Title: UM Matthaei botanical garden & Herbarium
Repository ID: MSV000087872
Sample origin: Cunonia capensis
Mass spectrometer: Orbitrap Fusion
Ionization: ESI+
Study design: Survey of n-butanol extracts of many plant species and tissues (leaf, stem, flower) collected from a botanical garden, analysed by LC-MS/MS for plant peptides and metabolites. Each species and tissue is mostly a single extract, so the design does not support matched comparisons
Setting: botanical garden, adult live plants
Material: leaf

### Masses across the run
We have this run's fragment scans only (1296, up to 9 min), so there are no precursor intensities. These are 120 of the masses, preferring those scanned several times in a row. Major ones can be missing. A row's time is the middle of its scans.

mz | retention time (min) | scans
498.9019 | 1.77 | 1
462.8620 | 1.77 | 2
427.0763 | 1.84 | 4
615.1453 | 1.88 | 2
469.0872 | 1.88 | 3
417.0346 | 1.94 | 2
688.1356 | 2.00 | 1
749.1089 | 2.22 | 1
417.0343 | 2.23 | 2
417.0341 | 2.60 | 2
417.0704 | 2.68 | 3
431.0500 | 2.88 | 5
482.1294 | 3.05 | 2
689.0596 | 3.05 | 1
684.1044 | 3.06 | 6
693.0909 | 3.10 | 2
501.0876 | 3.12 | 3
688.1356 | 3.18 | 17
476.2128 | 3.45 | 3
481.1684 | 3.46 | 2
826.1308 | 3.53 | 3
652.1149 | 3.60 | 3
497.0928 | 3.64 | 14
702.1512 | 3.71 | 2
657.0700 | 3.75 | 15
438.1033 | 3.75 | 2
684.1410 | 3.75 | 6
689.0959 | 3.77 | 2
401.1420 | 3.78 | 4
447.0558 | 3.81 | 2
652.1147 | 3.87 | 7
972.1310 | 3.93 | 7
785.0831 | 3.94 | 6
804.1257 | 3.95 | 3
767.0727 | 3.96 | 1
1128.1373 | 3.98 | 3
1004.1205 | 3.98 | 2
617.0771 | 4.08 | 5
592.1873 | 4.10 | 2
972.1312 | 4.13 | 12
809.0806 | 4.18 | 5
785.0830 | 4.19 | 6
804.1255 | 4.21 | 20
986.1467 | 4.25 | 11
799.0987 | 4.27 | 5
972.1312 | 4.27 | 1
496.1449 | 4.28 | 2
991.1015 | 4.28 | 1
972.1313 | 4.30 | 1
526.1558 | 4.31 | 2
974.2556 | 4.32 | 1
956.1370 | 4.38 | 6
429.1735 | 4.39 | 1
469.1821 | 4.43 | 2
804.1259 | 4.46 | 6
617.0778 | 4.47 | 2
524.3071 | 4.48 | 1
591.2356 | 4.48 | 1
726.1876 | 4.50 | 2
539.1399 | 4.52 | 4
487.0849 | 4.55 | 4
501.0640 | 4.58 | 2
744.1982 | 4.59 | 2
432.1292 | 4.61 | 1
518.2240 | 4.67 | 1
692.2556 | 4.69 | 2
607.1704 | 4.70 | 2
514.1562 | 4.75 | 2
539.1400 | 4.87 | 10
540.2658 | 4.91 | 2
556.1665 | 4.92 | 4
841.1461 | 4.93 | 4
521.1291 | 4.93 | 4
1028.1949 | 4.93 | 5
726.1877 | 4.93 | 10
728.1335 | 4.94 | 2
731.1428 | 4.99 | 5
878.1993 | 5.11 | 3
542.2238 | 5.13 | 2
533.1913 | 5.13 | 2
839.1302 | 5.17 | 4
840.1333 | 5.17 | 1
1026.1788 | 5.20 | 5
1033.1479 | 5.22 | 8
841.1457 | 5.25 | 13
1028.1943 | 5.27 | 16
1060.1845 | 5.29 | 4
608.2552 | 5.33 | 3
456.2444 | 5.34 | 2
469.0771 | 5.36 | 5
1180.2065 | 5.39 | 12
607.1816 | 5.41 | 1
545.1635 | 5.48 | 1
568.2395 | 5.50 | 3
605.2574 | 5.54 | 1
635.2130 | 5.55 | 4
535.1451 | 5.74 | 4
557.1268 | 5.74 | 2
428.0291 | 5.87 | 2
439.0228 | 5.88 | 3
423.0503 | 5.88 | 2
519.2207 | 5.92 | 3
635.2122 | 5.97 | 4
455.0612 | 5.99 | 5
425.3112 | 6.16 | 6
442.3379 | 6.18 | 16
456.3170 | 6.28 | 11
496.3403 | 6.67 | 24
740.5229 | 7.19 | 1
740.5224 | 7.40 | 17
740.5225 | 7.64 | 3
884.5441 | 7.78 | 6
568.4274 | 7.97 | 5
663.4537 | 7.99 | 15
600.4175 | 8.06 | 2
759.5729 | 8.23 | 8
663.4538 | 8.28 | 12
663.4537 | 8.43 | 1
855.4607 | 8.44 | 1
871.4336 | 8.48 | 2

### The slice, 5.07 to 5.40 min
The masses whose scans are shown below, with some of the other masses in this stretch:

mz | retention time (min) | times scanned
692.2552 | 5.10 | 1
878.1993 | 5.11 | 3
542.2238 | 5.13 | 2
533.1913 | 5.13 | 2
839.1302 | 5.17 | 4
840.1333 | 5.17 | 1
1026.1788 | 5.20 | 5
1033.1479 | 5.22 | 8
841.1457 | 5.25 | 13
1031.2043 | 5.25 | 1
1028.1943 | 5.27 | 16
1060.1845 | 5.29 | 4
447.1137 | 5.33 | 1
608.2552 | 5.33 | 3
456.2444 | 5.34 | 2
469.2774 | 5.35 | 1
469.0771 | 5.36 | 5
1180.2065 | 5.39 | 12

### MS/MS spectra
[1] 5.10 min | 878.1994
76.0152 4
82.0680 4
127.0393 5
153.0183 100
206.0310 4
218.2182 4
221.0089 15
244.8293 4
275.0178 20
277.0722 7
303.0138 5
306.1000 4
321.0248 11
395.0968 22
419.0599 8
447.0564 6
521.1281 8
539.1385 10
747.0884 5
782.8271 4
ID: C38H40NO23+; most likely C38H36O23 as [M+NH4]+. No structure assigned.
Assigned peaks: 153.0183 = C7H5O4+; 275.0178 = C13H7O7+; 277.0722 = C14H13O6+; 321.0248 = C14H9O9+; 395.0968 = C18H19O10+; 419.0599 = C19H15O11+; 447.0564 = C20H15O12+; 521.1281 = C24H25O13+; 539.1385 = C24H27O14+

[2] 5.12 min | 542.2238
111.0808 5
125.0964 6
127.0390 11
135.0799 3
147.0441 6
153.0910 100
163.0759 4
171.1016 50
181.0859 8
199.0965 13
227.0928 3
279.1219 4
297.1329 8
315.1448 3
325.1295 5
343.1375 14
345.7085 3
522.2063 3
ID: C25H36NO12+; most likely C25H32O12 as [M+NH4]+. No structure assigned.
Assigned peaks: 111.0808 = C7H11O+; 125.0964 = C8H13O+; 147.0441 = C9H7O2+; 153.0910 = C9H13O2+; 163.0759 = C10H11O2+; 171.1016 = C9H15O3+; 181.0859 = C10H13O3+; 199.0965 = C10H15O4+; 279.1219 = C15H19O5+; 297.1329 = C15H21O6+; 325.1295 = C16H21O7+; 343.1375 = C16H23O8+

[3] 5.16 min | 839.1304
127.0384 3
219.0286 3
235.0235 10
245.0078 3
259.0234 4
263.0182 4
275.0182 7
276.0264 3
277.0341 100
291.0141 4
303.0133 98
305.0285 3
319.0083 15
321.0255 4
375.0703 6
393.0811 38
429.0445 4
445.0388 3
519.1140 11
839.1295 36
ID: Ion formula C38H31O22+; adduct and structure open.
Assigned peaks: 235.0235 = C11H7O6+; 259.0234 = C13H7O6+; 275.0182 = C13H7O7+; 277.0341 = C13H9O7+; 291.0141 = C13H7O8+; 321.0255 = C14H9O9+; 375.0703 = C18H15O9+; 393.0811 = C18H17O10+; 519.1140 = C24H23O13+; 839.1295 = precursor

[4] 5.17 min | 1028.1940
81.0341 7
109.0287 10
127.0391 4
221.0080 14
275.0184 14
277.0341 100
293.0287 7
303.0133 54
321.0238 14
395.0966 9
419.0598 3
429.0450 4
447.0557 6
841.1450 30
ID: C45H42NO27+; most likely C45H38O27 as [M+NH4]+. No structure assigned. Likely class: Tannins.
Assigned peaks: 81.0341 = C5H5O+; 109.0287 = C6H5O2+; 275.0184 = C13H7O7+; 277.0341 = C13H9O7+; 293.0287 = C13H9O8+; 321.0238 = C14H9O9+; 395.0966 = C18H19O10+; 429.0450 = C20H13O11+; 447.0557 = C20H15O12+; 841.1450 = C38H33O22+
Chance of each structure for C45H38O27 [M+NH4]+: CCCCOC(=O)CC1C(=O)OC2C3COC(=O)c4cc(O)c(O)c(O)c4-c4c(cc(O)c(O)c4O)C(=O)OC2C(OC(=O)c2cc(O)c(O)c4c2C1C(O)C(=O)O4)C(OC(=O)c1cc(O)c(O)c(O)c1)O3 (in silico) 0.15; none of these 0.85

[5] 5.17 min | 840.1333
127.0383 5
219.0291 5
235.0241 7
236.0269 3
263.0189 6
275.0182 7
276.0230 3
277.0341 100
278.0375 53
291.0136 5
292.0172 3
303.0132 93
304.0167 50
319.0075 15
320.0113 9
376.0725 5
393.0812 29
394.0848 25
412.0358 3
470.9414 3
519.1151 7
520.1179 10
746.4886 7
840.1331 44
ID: Ion formula C38H31O22+; adduct and structure open. The selected precursor is its M+1 isotope peak.

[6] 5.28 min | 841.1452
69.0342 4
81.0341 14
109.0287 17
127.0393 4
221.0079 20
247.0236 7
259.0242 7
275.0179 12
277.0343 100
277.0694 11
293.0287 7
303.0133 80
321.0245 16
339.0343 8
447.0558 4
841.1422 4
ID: Best ion formula, uncertain: C38H33O22+.
Assigned peaks: 69.0342 = C4H5O+; 81.0341 = C5H5O+; 109.0287 = C6H5O2+; 247.0236 = C12H7O6+; 259.0242 = C13H7O6+; 275.0179 = C13H7O7+; 277.0343 = C13H9O7+; 293.0287 = C13H9O8+; 321.0245 = C14H9O9+; 339.0343 = C14H11O10+; 841.1422 = precursor

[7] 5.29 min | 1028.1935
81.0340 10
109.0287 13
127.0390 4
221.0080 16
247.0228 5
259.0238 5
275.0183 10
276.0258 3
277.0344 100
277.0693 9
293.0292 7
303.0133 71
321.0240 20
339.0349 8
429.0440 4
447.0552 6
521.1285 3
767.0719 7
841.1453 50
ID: C45H42NO27+; most likely C45H38O27 as [M+NH4]+. No structure assigned. Likely class: Tannins.
Assigned peaks: 81.0340 = C5H5O+; 109.0287 = C6H5O2+; 247.0228 = C12H7O6+; 259.0238 = C13H7O6+; 275.0183 = C13H7O7+; 277.0344 = C13H9O7+; 293.0292 = C13H9O8+; 321.0240 = C14H9O9+; 339.0349 = C14H11O10+; 447.0552 = C20H15O12+; 767.0719 = C34H23O21+; 841.1453 = C38H33O22+
Chance of each structure for C45H38O27 [M+NH4]+: CCCCOC(=O)CC1C(=O)OC2C3COC(=O)c4cc(O)c(O)c(O)c4-c4c(cc(O)c(O)c4O)C(=O)OC2C(OC(=O)c2cc(O)c(O)c4c2C1C(O)C(=O)O4)C(OC(=O)c1cc(O)c(O)c(O)c1)O3 (in silico) 0.15; none of these 0.85

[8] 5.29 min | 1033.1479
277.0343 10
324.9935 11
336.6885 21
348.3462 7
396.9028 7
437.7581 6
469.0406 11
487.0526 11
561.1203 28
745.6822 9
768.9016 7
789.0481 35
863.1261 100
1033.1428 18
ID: Appears at about the same time as scan 4, and the two masses fit one molecule, C45H38O27, as [M+NH4]+ there and [M+Na]+ here. So this ion is probably C45H38NaO27+.
Assigned peaks: 277.0343 = C13H9O7+; 863.1261 = C38H32NaO22+; 1033.1428 = precursor

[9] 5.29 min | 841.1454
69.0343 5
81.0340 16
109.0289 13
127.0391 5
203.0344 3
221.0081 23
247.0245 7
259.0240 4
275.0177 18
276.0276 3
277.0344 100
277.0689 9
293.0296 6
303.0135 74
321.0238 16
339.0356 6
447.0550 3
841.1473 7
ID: Best ion formula, uncertain: C38H33O22+.
Assigned peaks: 69.0343 = C4H5O+; 81.0340 = C5H5O+; 109.0289 = C6H5O2+; 247.0245 = C12H7O6+; 275.0177 = C13H7O7+; 277.0344 = C13H9O7+; 293.0296 = C13H9O8+; 321.0238 = C14H9O9+; 339.0356 = C14H11O10+; 841.1473 = precursor

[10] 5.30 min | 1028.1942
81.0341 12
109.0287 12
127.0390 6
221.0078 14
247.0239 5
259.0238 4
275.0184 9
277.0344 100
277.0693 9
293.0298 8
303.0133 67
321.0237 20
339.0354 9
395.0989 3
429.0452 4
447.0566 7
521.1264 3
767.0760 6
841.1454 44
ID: C45H42NO27+; most likely C45H38O27 as [M+NH4]+. No structure assigned. Likely class: Tannins.
Assigned peaks: 81.0341 = C5H5O+; 109.0287 = C6H5O2+; 247.0239 = C12H7O6+; 275.0184 = C13H7O7+; 277.0344 = C13H9O7+; 293.0298 = C13H9O8+; 321.0237 = C14H9O9+; 339.0354 = C14H11O10+; 447.0566 = C20H15O12+; 841.1454 = C38H33O22+
Chance of each structure for C45H38O27 [M+NH4]+: CCCCOC(=O)CC1C(=O)OC2C3COC(=O)c4cc(O)c(O)c(O)c4-c4c(cc(O)c(O)c4O)C(=O)OC2C(OC(=O)c2cc(O)c(O)c4c2C1C(O)C(=O)O4)C(OC(=O)c1cc(O)c(O)c(O)c1)O3 (in silico) 0.15; none of these 0.85

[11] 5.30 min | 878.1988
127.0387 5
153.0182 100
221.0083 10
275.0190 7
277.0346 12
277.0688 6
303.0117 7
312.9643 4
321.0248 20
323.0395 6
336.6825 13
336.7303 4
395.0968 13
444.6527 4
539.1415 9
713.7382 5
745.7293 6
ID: C38H40NO23+; most likely C38H36O23 as [M+NH4]+. No structure assigned.
Assigned peaks: 153.0182 = C7H5O4+; 275.0190 = C13H7O7+; 277.0346 = C13H9O7+; 321.0248 = C14H9O9+; 323.0395 = C14H11O9+; 395.0968 = C18H19O10+; 539.1415 = C24H27O14+

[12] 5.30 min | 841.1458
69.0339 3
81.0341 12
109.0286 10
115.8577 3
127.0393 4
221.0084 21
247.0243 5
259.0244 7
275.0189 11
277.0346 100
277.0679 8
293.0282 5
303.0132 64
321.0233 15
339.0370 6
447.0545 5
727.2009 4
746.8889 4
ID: Best ion formula, uncertain: C38H33O22+.
Assigned peaks: 81.0341 = C5H5O+; 109.0286 = C6H5O2+; 247.0243 = C12H7O6+; 259.0244 = C13H7O6+; 275.0189 = C13H7O7+; 277.0346 = C13H9O7+; 293.0282 = C13H9O8+; 321.0233 = C14H9O9+; 447.0545 = C20H15O12+

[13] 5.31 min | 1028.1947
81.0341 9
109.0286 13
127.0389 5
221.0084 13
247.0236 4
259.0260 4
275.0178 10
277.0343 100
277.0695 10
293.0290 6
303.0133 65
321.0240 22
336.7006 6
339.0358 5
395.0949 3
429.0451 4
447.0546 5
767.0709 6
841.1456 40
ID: C45H42NO27+; most likely C45H38O27 as [M+NH4]+. No structure assigned. Likely class: Tannins.
Assigned peaks: 81.0341 = C5H5O+; 109.0286 = C6H5O2+; 275.0178 = C13H7O7+; 277.0343 = C13H9O7+; 277.0695 = C14H13O6+; 293.0290 = C13H9O8+; 321.0240 = C14H9O9+; 339.0358 = C14H11O10+; 447.0546 = C20H15O12+; 767.0709 = C34H23O21+; 841.1456 = C38H33O22+
Chance of each structure for C45H38O27 [M+NH4]+: CCCCOC(=O)CC1C(=O)OC2C3COC(=O)c4cc(O)c(O)c(O)c4-c4c(cc(O)c(O)c4O)C(=O)OC2C(OC(=O)c2cc(O)c(O)c4c2C1C(O)C(=O)O4)C(OC(=O)c1cc(O)c(O)c(O)c1)O3 (in silico) 0.15; none of these 0.85

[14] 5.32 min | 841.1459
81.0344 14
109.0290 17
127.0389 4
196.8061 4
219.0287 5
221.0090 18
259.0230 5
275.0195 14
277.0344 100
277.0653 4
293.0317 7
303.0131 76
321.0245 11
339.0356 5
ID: Best ion formula, uncertain: C38H33O22+.
Assigned peaks: 81.0344 = C5H5O+; 109.0290 = C6H5O2+; 219.0287 = C11H7O5+; 259.0230 = C13H7O6+; 275.0195 = C13H7O7+; 277.0344 = C13H9O7+; 321.0245 = C14H9O9+; 339.0356 = C14H11O10+

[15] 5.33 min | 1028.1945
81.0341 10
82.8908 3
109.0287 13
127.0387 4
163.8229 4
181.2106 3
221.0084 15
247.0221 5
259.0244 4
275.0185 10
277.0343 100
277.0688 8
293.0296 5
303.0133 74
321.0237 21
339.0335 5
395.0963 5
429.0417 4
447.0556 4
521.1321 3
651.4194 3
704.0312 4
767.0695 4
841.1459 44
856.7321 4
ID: C45H42NO27+; most likely C45H38O27 as [M+NH4]+. No structure assigned. Likely class: Tannins.
Assigned peaks: 81.0341 = C5H5O+; 109.0287 = C6H5O2+; 259.0244 = C13H7O6+; 275.0185 = C13H7O7+; 277.0343 = C13H9O7+; 293.0296 = C13H9O8+; 321.0237 = C14H9O9+; 339.0335 = C14H11O10+; 395.0963 = C18H19O10+; 447.0556 = C20H15O12+; 841.1459 = C38H33O22+
Chance of each structure for C45H38O27 [M+NH4]+: CCCCOC(=O)CC1C(=O)OC2C3COC(=O)c4cc(O)c(O)c(O)c4-c4c(cc(O)c(O)c4O)C(=O)OC2C(OC(=O)c2cc(O)c(O)c4c2C1C(O)C(=O)O4)C(OC(=O)c1cc(O)c(O)c(O)c1)O3 (in silico) 0.15; none of these 0.85

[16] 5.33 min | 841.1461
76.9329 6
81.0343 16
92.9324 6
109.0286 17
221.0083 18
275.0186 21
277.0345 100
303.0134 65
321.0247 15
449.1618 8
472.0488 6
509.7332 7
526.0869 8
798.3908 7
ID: Best ion formula, uncertain: C38H33O22+.
Assigned peaks: 81.0343 = C5H5O+; 109.0286 = C6H5O2+; 275.0186 = C13H7O7+; 277.0345 = C13H9O7+; 321.0247 = C14H9O9+; 449.1618 = C26H25O7+

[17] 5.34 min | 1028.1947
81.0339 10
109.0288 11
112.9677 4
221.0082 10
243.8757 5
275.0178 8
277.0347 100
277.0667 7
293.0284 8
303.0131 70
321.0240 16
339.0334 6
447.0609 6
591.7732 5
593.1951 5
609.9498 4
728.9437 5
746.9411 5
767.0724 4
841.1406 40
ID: C45H42NO27+; most likely C45H38O27 as [M+NH4]+. No structure assigned. Likely class: Tannins.
Assigned peaks: 81.0339 = C5H5O+; 109.0288 = C6H5O2+; 275.0178 = C13H7O7+; 277.0347 = C13H9O7+; 293.0284 = C13H9O8+; 321.0240 = C14H9O9+; 339.0334 = C14H11O10+; 447.0609 = C13H19O17+; 767.0724 = C34H23O21+
Chance of each structure for C45H38O27 [M+NH4]+: CCCCOC(=O)CC1C(=O)OC2C3COC(=O)c4cc(O)c(O)c(O)c4-c4c(cc(O)c(O)c4O)C(=O)OC2C(OC(=O)c2cc(O)c(O)c4c2C1C(O)C(=O)O4)C(OC(=O)c1cc(O)c(O)c(O)c1)O3 (in silico) 0.15; none of these 0.85

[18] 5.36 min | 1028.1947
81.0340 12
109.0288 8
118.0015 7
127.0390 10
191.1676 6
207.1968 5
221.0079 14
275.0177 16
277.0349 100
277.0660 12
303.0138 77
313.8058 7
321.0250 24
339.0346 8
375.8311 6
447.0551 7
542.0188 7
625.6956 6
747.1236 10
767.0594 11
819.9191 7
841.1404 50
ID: C45H42NO27+; most likely C45H38O27 as [M+NH4]+. No structure assigned. Likely class: Tannins.
Assigned peaks: 81.0340 = C5H5O+; 109.0288 = C6H5O2+; 275.0177 = C13H7O7+; 277.0349 = C13H9O7+; 321.0250 = C14H9O9+; 339.0346 = C14H11O10+; 447.0551 = C20H15O12+; 767.0594 = C30H23O24+
Chance of each structure for C45H38O27 [M+NH4]+: CCCCOC(=O)CC1C(=O)OC2C3COC(=O)c4cc(O)c(O)c(O)c4-c4c(cc(O)c(O)c4O)C(=O)OC2C(OC(=O)c2cc(O)c(O)c4c2C1C(O)C(=O)O4)C(OC(=O)c1cc(O)c(O)c(O)c1)O3 (in silico) 0.15; none of these 0.85

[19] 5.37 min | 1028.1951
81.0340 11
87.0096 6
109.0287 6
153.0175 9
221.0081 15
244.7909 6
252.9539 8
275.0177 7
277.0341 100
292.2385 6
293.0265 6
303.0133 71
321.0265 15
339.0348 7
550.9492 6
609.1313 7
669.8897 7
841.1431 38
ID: C45H42NO27+; most likely C45H38O27 as [M+NH4]+. No structure assigned. Likely class: Tannins.
Assigned peaks: 81.0340 = C5H5O+; 109.0287 = C6H5O2+; 153.0175 = C7H5O4+; 275.0177 = C13H7O7+; 277.0341 = C13H9O7+; 339.0348 = C14H11O10+; 609.1313 = C23H29O19+; 841.1431 = C38H33O22+
Chance of each structure for C45H38O27 [M+NH4]+: CCCCOC(=O)CC1C(=O)OC2C3COC(=O)c4cc(O)c(O)c(O)c4-c4c(cc(O)c(O)c4O)C(=O)OC2C(OC(=O)c2cc(O)c(O)c4c2C1C(O)C(=O)O4)C(OC(=O)c1cc(O)c(O)c(O)c1)O3 (in silico) 0.15; none of these 0.85

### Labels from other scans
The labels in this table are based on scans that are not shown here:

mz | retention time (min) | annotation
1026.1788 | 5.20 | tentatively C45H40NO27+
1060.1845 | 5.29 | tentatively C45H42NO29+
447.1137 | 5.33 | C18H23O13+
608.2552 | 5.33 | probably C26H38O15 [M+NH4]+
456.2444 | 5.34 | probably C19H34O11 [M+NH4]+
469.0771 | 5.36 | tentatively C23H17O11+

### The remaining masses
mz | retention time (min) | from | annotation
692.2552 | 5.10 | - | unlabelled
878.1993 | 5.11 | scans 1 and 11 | probably C38H36O23 [M+NH4]+
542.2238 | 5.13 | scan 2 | probably C25H32O12 [M+NH4]+
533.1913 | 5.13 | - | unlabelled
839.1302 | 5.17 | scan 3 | C38H31O22+
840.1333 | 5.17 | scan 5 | perhaps an isotope peak of C38H31O22+
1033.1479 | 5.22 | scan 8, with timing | probably [M+Na]+ of the molecule that gives 1028.1943 (C45H38O27)
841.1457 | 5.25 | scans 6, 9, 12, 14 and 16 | tentatively C38H33O22+
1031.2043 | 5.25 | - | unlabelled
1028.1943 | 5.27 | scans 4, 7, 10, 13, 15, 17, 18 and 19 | probably C45H38O27 [M+NH4]+
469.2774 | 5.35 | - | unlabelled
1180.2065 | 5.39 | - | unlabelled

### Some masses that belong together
- At 5.27 min, 2 masses probably come from one molecule, C45H38O27: 1028.1943 [M+NH4]+ and 1033.1479 [M+Na]+.